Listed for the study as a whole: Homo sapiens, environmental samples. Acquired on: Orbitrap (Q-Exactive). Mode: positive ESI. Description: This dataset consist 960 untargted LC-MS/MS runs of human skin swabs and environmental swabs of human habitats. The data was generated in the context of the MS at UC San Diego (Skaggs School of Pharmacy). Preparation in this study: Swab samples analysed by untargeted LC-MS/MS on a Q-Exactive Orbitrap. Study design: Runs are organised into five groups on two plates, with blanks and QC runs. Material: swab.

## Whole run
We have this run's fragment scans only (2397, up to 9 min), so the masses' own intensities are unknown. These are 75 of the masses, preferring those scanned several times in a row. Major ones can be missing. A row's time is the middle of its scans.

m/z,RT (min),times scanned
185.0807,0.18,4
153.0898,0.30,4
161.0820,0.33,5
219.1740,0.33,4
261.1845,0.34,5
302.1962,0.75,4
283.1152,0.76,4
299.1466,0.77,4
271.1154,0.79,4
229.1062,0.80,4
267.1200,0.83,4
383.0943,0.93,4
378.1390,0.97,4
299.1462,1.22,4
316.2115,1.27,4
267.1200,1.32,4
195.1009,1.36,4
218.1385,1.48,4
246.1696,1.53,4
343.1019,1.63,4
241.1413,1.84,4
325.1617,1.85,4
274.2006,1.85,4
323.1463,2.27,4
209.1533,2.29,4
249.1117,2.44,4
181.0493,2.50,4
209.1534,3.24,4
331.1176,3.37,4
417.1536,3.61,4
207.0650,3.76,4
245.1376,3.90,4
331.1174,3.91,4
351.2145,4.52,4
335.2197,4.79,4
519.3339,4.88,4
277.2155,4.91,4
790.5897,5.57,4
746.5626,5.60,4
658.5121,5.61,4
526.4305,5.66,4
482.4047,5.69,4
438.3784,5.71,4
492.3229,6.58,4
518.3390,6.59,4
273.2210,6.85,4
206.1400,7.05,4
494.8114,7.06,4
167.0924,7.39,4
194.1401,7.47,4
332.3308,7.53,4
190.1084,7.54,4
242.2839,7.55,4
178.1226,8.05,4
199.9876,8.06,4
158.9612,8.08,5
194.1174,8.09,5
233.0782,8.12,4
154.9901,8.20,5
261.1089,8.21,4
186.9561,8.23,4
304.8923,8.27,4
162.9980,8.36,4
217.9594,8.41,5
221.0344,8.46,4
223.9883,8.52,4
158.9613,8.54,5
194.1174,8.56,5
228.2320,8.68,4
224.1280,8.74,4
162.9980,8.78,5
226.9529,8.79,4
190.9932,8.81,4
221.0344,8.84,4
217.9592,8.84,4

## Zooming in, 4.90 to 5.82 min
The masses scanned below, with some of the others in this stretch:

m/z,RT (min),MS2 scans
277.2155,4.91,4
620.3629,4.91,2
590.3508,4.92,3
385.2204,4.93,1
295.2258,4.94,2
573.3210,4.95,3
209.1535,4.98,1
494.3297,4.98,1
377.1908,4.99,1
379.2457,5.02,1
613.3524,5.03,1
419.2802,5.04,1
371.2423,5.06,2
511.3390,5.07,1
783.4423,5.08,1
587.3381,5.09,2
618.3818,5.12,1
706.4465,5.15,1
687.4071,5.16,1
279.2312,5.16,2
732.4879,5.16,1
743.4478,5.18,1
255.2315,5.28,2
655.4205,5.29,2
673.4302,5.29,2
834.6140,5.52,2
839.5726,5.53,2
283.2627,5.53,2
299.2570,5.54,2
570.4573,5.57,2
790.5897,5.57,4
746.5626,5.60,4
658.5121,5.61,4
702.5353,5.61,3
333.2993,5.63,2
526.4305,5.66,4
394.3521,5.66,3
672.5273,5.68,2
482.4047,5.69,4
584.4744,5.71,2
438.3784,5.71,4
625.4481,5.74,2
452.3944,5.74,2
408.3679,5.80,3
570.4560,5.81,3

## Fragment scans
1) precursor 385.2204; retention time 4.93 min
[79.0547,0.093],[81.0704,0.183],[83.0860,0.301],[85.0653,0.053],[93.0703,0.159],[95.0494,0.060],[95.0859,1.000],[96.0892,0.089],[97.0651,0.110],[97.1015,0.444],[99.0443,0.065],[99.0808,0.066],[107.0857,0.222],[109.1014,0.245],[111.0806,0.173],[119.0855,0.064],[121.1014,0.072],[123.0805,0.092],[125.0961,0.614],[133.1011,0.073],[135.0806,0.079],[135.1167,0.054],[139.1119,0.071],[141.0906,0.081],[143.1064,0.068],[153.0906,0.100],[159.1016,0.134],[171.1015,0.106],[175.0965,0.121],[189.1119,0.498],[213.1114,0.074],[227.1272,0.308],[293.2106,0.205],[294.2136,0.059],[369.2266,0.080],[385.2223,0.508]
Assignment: Ion formula probably C20H33O7+. This scan alone may not settle the call.
Annotated peaks: 385.2223 precursor; 293.2106 C18H29O3+ (C2H4O4 lost); 227.1272 C12H19O4+; 213.1114 C11H17O4+; 189.1119 C9H17O4+; 175.0965 C8H15O4+; 171.1015 C9H15O3+; 159.1016 C8H15O3+; 143.1064 C8H15O2+; 141.0906 C8H13O2+; 139.1119 C9H15O+; 135.1167 C10H15+; 119.0855 C9H11+; 111.0806 C7H11O+; 109.1014 C8H13+; 107.0857 C8H11+; 99.0808 C6H11O+; 99.0443 C5H7O2+; 97.1015 C7H13+; 97.0651 C6H9O+; 95.0859 C7H11+; 95.0494 C6H7O+; 93.0703 C7H9+; 85.0653 C5H9O+; 83.0860 C6H11+; 81.0704 C6H9+; 79.0547 C6H7+

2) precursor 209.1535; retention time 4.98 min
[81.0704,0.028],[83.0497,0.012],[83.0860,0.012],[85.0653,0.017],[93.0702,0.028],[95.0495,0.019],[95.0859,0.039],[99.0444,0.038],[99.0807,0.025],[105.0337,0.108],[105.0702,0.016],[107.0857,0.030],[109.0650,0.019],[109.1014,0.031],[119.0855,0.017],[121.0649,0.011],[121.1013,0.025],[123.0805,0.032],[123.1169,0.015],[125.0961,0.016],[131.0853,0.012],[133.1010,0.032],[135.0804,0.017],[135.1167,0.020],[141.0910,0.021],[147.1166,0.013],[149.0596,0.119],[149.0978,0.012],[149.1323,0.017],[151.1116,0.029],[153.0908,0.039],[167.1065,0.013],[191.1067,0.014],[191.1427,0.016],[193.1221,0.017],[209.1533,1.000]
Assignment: Ion C13H21O2+, likely [M+H]+ of C13H20O2; structure open.
Annotated peaks: 209.1533 precursor; 193.1221 C12H17O2+ (CH4 lost); 191.1427 C13H19O+ (H2O lost); 167.1065 C10H15O2+ (C3H6 lost); 151.1116 C10H15O+ (C3H6O lost); 149.1323 C11H17+ (C2H4O2 lost); 147.1166 C11H15+ (C2H6O2 lost); 141.0910 C8H13O2+ (C5H8 lost); 135.1167 C10H15+ (C3H6O2 lost); 131.0853 C10H11+; 123.1169 C9H15+ (C4H6O2 lost); 121.0649 C8H9O+ (C5H12O lost); 119.0855 C9H11+ (C4H10O2 lost); 109.1014 C8H13+; 109.0650 C7H9O+; 107.0857 C8H11+; 105.0702 C8H9+; 105.0337 C7H5O+; 99.0807 C6H11O+; 99.0444 C5H7O2+; 95.0859 C7H11+; 95.0495 C6H7O+; 93.0702 C7H9+; 85.0653 C5H9O+; 83.0860 C6H11+; 83.0497 C5H7O+; 81.0704 C6H9+
Possible structures for C13H20O2 [M+H]+ (probability): CC(=O)C=CC12OC1(C)CCCC2(C)C, p=0.06; CC1=CC(=O)CC(C)(C)C1C=CC(C)O, p=0.06; none of these, p=0.88

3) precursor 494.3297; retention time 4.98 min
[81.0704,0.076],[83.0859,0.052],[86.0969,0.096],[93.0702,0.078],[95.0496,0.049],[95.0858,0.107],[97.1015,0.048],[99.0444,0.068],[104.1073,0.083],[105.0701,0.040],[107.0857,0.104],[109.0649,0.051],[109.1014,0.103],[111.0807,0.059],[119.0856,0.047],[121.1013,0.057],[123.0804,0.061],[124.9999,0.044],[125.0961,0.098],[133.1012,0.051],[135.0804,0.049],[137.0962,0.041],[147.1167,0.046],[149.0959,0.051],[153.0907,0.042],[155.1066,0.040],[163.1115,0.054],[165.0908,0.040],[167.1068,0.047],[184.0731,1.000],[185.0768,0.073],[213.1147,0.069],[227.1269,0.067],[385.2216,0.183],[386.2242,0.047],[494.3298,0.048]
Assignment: By mass alone: 163.1115 C11H15O+, 111.0807 C7H11O+, 109.1014 C8H13+, 109.0649 C7H9O+, 107.0857 C8H11+, 104.1073 C5H14NO+, 99.0444 C5H7O2+, 95.0858 C7H11+, 93.0702 C7H9+, 86.0969 C5H12N+, 83.0859 C6H11+, 81.0704 C6H9+. Formula candidates: C28H48NO4S+ 0.41. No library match.

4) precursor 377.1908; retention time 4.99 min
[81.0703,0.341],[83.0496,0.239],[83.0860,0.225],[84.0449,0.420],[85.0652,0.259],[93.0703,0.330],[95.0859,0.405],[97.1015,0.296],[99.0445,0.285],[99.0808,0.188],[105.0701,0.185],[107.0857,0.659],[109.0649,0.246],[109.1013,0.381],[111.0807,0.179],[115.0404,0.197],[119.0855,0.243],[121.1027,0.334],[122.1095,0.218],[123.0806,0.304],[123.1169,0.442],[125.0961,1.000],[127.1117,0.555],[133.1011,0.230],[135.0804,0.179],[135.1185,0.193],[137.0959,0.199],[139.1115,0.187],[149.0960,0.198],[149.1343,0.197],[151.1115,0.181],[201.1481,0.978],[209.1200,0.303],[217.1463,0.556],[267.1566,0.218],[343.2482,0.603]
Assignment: By mass alone: 151.1115 C10H15O+, 139.1115 C9H15O+, 137.0959 C9H13O+, 127.1117 C8H15O+, 123.1169 C9H15+, 119.0855 C9H11+, 111.0807 C7H11O+, 109.1013 C8H13+, 109.0649 C7H9O+, 107.0857 C8H11+, 105.0701 C8H9+, 99.0808 C6H11O+, 99.0445 C5H7O2+, 97.1015 C7H13+, 95.0859 C7H11+, 93.0703 C7H9+, 85.0652 C5H9O+, 84.0449 C4H6NO+, 83.0860 C6H11+, 83.0496 C5H7O+, 81.0703 C6H9+. Formula candidates: C16H29N2O8+ 0.38. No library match.

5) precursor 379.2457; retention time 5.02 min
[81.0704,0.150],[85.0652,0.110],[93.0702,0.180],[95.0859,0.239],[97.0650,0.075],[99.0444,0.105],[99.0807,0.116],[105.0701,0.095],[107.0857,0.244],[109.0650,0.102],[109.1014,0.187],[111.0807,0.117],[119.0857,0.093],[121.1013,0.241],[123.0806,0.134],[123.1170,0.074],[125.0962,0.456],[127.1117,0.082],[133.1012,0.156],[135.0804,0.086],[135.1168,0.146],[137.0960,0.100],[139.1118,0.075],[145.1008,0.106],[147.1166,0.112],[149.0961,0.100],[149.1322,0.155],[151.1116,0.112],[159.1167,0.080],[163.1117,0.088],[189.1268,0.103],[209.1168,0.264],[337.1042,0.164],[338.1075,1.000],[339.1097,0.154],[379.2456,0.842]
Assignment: Ion formula probably C22H35O5+. This scan alone may not settle the call.
Annotated peaks: 379.2456 precursor; 209.1168 C12H17O3+; 189.1268 C13H17O+; 163.1117 C11H15O+; 159.1167 C12H15+; 151.1116 C10H15O+; 149.1322 C11H17+; 147.1166 C11H15+; 145.1008 C11H13+; 139.1118 C9H15O+; 137.0960 C9H13O+; 135.1168 C10H15+; 127.1117 C8H15O+; 123.1170 C9H15+; 119.0857 C9H11+; 111.0807 C7H11O+; 109.1014 C8H13+; 109.0650 C7H9O+; 107.0857 C8H11+; 105.0701 C8H9+; 99.0807 C6H11O+; 99.0444 C5H7O2+; 97.0650 C6H9O+; 95.0859 C7H11+; 93.0702 C7H9+; 85.0652 C5H9O+; 81.0704 C6H9+

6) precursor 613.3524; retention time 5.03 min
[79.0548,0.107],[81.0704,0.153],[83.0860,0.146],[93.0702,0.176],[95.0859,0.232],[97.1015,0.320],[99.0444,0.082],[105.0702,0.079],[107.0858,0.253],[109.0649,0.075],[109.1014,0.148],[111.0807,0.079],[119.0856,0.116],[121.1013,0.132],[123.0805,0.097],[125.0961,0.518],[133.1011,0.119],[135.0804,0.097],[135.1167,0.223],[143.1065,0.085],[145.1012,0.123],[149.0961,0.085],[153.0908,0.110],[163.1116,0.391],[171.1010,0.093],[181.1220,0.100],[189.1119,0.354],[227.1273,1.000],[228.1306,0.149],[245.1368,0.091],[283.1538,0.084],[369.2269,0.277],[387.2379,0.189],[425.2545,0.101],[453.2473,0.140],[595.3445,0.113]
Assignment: By mass alone: 163.1116 C11H15O+, 145.1012 C11H13+, 143.1065 C8H15O2+, 135.1167 C10H15+, 119.0856 C9H11+, 111.0807 C7H11O+, 109.1014 C8H13+, 109.0649 C7H9O+, 107.0858 C8H11+, 105.0702 C8H9+, 99.0444 C5H7O2+, 97.1015 C7H13+, 95.0859 C7H11+, 93.0702 C7H9+, 83.0860 C6H11+, 81.0704 C6H9+, 79.0548 C6H7+. No formula scored well. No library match.

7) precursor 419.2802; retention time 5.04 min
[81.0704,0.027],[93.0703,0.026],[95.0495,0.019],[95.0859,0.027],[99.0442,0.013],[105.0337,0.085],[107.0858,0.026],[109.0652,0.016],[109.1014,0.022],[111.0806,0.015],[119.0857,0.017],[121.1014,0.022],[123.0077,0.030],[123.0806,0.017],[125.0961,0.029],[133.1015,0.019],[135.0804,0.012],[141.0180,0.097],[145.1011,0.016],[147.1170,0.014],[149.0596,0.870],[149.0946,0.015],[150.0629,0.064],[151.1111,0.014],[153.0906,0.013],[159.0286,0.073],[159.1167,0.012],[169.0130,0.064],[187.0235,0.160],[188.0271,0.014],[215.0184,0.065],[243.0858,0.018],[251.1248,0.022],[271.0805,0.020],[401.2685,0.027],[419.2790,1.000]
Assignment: By mass alone: 159.0286 C6H7O5+, 141.0180 C6H5O4+. No formula scored well. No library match.

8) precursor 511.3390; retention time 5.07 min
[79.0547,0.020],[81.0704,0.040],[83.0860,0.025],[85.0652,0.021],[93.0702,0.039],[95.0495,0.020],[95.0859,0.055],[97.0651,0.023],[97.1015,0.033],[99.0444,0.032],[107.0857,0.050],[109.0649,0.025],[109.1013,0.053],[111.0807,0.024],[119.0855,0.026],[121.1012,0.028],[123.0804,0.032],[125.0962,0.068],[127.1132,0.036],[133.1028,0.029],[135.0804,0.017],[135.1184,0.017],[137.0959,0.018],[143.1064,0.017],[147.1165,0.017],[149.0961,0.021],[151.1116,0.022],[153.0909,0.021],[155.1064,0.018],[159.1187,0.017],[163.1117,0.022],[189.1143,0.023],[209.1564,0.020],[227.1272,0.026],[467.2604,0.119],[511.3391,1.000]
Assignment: Ion formula probably C30H48NaO5+.
Annotated peaks: 511.3391 precursor; 227.1272 C12H19O4+; 163.1117 C11H15O+; 155.1064 C9H15O2+; 151.1116 C10H15O+; 147.1165 C11H15+; 143.1064 C8H15O2+; 137.0959 C9H13O+; 119.0855 C9H11+; 111.0807 C7H11O+; 109.1013 C8H13+; 109.0649 C7H9O+; 107.0857 C8H11+; 99.0444 C5H7O2+; 97.1015 C7H13+; 97.0651 C6H9O+; 95.0859 C7H11+; 95.0495 C6H7O+; 93.0702 C7H9+; 85.0652 C5H9O+; 83.0860 C6H11+; 81.0704 C6H9+; 79.0547 C6H7+

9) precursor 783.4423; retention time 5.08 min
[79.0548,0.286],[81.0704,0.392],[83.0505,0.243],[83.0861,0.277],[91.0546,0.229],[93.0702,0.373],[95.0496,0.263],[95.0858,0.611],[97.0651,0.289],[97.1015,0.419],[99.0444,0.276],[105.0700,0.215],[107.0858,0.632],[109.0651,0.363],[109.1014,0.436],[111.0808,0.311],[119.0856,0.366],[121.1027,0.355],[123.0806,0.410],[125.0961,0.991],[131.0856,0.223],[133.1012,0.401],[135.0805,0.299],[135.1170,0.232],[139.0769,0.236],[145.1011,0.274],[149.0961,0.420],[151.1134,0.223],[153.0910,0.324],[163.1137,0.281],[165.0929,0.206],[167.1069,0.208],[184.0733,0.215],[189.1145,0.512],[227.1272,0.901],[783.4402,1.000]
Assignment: By mass alone: 167.1069 C10H15O2+, 145.1011 C11H13+, 135.1170 C10H15+, 131.0856 C10H11+, 119.0856 C9H11+, 111.0808 C7H11O+, 109.1014 C8H13+, 109.0651 C7H9O+, 107.0858 C8H11+, 105.0700 C8H9+, 99.0444 C5H7O2+, 97.1015 C7H13+, 97.0651 C6H9O+, 95.0858 C7H11+, 95.0496 C6H7O+, 93.0702 C7H9+, 91.0546 C7H7+, 83.0861 C6H11+, 81.0704 C6H9+, 79.0548 C6H7+. No formula scored well. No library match.

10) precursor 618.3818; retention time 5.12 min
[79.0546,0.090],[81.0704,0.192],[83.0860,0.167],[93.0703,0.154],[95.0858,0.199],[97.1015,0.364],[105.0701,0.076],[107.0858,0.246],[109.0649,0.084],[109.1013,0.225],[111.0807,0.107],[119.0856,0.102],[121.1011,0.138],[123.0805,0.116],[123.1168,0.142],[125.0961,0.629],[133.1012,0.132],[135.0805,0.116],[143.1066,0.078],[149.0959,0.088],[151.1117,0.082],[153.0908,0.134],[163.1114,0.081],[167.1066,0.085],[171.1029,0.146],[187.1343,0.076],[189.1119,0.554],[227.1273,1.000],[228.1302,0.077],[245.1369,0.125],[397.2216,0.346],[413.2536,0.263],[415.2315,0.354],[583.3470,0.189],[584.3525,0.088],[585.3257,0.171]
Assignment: Ion formula probably C31H56NO11+.
Annotated peaks: 583.3470 C31H51O10+ (H2O + NH3 lost); 415.2315 C21H35O8+; 413.2536 C22H37O7+; 397.2216 C21H33O7+; 227.1273 C12H19O4+; 189.1119 C9H17O4+; 167.1066 C10H15O2+; 163.1114 C11H15O+; 151.1117 C10H15O+; 143.1066 C8H15O2+; 123.1168 C9H15+; 119.0856 C9H11+; 111.0807 C7H11O+; 109.1013 C8H13+; 109.0649 C7H9O+; 107.0858 C8H11+; 105.0701 C8H9+; 97.1015 C7H13+; 95.0858 C7H11+; 93.0703 C7H9+; 83.0860 C6H11+; 81.0704 C6H9+; 79.0546 C6H7+

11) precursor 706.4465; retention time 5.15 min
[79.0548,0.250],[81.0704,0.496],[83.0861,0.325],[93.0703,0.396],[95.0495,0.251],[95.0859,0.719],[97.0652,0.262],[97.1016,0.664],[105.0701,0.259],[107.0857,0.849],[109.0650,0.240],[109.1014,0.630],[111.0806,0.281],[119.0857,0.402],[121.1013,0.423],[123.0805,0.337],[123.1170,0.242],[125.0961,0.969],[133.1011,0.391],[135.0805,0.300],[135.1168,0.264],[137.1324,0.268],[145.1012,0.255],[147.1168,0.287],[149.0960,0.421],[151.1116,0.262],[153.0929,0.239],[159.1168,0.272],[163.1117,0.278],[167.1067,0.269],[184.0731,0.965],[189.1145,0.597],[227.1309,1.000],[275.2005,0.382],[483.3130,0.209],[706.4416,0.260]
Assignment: By mass alone: 163.1117 C11H15O+, 159.1168 C12H15+, 151.1116 C10H15O+, 147.1168 C11H15+, 145.1012 C11H13+, 137.1324 C10H17+, 135.1168 C10H15+, 123.1170 C9H15+, 119.0857 C9H11+, 111.0806 C7H11O+, 109.1014 C8H13+, 109.0650 C7H9O+, 107.0857 C8H11+, 105.0701 C8H9+, 97.1016 C7H13+, 97.0652 C6H9O+, 95.0859 C7H11+, 95.0495 C6H7O+, 93.0703 C7H9+, 83.0861 C6H11+, 81.0704 C6H9+, 79.0548 C6H7+. Formula candidates: C46H60NO5+ 0.17. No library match.

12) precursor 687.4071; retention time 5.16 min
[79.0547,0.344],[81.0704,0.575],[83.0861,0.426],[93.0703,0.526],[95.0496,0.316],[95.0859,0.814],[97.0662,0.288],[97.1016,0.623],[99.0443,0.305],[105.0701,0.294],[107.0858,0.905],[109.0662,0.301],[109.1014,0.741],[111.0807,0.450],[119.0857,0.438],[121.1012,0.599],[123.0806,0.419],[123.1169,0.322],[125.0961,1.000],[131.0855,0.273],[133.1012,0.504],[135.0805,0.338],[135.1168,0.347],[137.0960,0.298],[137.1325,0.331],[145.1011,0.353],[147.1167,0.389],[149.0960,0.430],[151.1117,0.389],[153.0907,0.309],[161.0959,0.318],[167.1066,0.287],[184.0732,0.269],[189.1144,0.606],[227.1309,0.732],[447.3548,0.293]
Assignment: Ion formula probably C35H55N6O8+. This spectrum alone may not be enough to confirm it.
Annotated peaks: 447.3548 C22H47N4O5+; 227.1309 C15H17NO+•; 167.1066 C10H15O2+; 161.0959 C11H13O+; 151.1117 C10H15O+; 147.1167 C11H15+; 145.1011 C11H13+; 137.1325 C10H17+; 137.0960 C9H13O+; 135.1168 C10H15+; 131.0855 C10H11+; 123.1169 C9H15+; 119.0857 C9H11+; 111.0807 C7H11O+; 109.1014 C8H13+; 107.0858 C8H11+; 105.0701 C8H9+; 99.0443 C5H7O2+; 97.1016 C7H13+; 95.0859 C7H11+; 95.0496 C6H7O+; 93.0703 C7H9+; 83.0861 C6H11+; 81.0704 C6H9+; 79.0547 C6H7+

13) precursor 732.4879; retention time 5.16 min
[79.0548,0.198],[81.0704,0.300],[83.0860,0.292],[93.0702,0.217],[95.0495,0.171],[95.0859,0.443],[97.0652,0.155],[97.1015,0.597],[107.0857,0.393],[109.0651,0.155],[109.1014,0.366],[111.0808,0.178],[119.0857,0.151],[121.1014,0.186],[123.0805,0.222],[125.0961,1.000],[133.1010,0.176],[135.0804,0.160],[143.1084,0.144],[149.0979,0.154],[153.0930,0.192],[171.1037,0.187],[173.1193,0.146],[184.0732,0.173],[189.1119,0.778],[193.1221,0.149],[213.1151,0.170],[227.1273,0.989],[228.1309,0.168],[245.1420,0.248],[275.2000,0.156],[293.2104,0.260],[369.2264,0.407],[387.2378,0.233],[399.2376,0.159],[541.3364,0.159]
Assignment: Formula candidates: C38H70NO12+ 0.67. Under C38H70NO12+: assigned product ions: 541.3364 C29H49O9+, 399.2376 C21H35O7+, 387.2378 C20H35O7+, 369.2264 C20H33O6+, 293.2104 C18H29O3+, 275.2000 C18H27O2+, 227.1273 C12H19O4+, 193.1221 C12H17O2+, 189.1119 C9H17O4+, 119.0857 C9H11+, 111.0808 C7H11O+, 109.1014 C8H13+, 109.0651 C7H9O+, 107.0857 C8H11+, 97.1015 C7H13+, 97.0652 C6H9O+, 95.0859 C7H11+, 95.0495 C6H7O+, 93.0702 C7H9+, 83.0860 C6H11+, 81.0704 C6H9+, 79.0548 C6H7+. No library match.

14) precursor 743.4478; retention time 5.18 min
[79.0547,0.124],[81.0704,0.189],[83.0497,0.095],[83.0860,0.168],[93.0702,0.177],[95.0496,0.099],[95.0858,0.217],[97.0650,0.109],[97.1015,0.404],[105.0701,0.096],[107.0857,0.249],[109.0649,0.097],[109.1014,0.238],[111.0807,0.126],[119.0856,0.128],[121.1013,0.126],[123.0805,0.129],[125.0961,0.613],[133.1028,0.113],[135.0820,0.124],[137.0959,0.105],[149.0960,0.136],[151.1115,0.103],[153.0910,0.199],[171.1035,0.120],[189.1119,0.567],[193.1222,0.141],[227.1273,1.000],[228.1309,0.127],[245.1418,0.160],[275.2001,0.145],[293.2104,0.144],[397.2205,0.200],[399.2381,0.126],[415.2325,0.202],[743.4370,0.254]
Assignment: By mass alone: 151.1115 C10H15O+, 137.0959 C9H13O+, 119.0856 C9H11+, 111.0807 C7H11O+, 109.1014 C8H13+, 109.0649 C7H9O+, 107.0857 C8H11+, 105.0701 C8H9+, 97.1015 C7H13+, 97.0650 C6H9O+, 95.0858 C7H11+, 95.0496 C6H7O+, 93.0702 C7H9+, 83.0860 C6H11+, 83.0497 C5H7O+, 81.0704 C6H9+, 79.0547 C6H7+. Formula candidates: C46H63O8+ 0.11; C44H64NaO8+ 0.10. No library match.

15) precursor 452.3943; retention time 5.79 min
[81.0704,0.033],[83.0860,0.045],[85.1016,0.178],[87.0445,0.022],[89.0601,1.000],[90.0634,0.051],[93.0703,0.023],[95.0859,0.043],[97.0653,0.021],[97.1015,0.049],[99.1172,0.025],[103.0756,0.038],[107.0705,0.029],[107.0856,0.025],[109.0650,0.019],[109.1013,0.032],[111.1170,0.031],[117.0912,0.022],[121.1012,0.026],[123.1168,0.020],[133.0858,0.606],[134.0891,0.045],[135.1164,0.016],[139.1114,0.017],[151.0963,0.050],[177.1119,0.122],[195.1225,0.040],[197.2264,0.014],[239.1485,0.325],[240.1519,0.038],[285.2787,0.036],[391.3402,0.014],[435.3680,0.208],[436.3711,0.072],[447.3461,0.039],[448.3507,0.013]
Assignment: [M+NH4]+ of C24H50O6; a weak lead is CCCCCCCCCCCCCCOCCOCCOCCOCCOCCO or something close to it. Class: Organooxygen compounds.
Annotated peaks: 435.3680 C24H51O6+ (NH3 lost); 239.1485 C10H23O6+; 151.0963 C6H15O4+; 97.1015 C7H13+; 95.0859 C7H11+; 85.1016 C6H13+; 83.0860 C6H11+

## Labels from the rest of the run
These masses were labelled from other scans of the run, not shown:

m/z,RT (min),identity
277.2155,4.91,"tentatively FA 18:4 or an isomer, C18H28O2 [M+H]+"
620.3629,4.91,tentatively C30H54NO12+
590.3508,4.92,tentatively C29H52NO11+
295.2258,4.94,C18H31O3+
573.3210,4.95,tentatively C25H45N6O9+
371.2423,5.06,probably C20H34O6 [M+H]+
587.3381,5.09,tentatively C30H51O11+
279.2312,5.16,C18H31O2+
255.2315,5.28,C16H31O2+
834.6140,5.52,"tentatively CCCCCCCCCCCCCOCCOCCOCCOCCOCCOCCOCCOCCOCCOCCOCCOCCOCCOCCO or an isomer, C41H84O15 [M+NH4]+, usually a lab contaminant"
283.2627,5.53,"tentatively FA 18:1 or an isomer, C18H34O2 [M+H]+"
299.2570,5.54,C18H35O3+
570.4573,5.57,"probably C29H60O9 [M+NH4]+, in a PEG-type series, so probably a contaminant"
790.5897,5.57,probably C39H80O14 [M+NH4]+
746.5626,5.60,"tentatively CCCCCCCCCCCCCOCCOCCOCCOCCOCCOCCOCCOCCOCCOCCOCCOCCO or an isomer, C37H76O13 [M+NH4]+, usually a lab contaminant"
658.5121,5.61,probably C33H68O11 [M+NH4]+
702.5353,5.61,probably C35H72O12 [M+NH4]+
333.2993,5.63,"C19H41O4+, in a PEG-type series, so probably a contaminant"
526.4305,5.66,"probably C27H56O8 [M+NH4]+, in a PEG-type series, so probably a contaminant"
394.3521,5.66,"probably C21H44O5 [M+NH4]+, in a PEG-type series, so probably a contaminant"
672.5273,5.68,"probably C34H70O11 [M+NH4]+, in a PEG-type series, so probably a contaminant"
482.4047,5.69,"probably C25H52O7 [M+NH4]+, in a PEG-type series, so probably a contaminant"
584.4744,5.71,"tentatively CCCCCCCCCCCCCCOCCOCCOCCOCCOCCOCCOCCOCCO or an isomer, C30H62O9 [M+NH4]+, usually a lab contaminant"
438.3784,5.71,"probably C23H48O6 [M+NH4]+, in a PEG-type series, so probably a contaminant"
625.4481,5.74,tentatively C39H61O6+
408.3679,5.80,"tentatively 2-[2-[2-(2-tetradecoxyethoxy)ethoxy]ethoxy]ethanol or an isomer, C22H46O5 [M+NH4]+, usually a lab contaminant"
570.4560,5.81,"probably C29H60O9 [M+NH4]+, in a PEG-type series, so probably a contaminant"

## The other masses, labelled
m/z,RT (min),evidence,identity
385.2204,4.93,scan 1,tentatively C20H33O7+
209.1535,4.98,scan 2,probably C13H20O2 [M+H]+
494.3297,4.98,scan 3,unknown
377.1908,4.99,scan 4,unknown
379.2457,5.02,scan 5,tentatively C22H35O5+
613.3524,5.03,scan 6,unknown
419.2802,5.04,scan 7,unknown
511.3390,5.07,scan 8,tentatively C30H48NaO5+
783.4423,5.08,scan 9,unknown
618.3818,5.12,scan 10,tentatively C31H56NO11+
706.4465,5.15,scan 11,unknown
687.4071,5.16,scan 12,tentatively C35H55N6O8+
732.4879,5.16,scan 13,unknown
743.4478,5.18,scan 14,unknown
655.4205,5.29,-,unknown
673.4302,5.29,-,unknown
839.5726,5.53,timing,"probably [M+Na]+ of the molecule that gives 834.6140 (C41H84O15), usually a lab contaminant"
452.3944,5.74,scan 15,"tentatively CCCCCCCCCCCCCCOCCOCCOCCOCCOCCO or an isomer, C24H50O6 [M+NH4]+, usually a lab contaminant"

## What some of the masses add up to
- At 5.52 min, 2 masses probably come from one molecule, tentatively CCCCCCCCCCCCCOCCOCCOCCOCCOCCOCCOCCOCCOCCOCCOCCOCCOCCOCCO or an isomer (C41H84O15), usually a lab contaminant: 834.6140 [M+NH4]+ and 839.5726 [M+Na]+.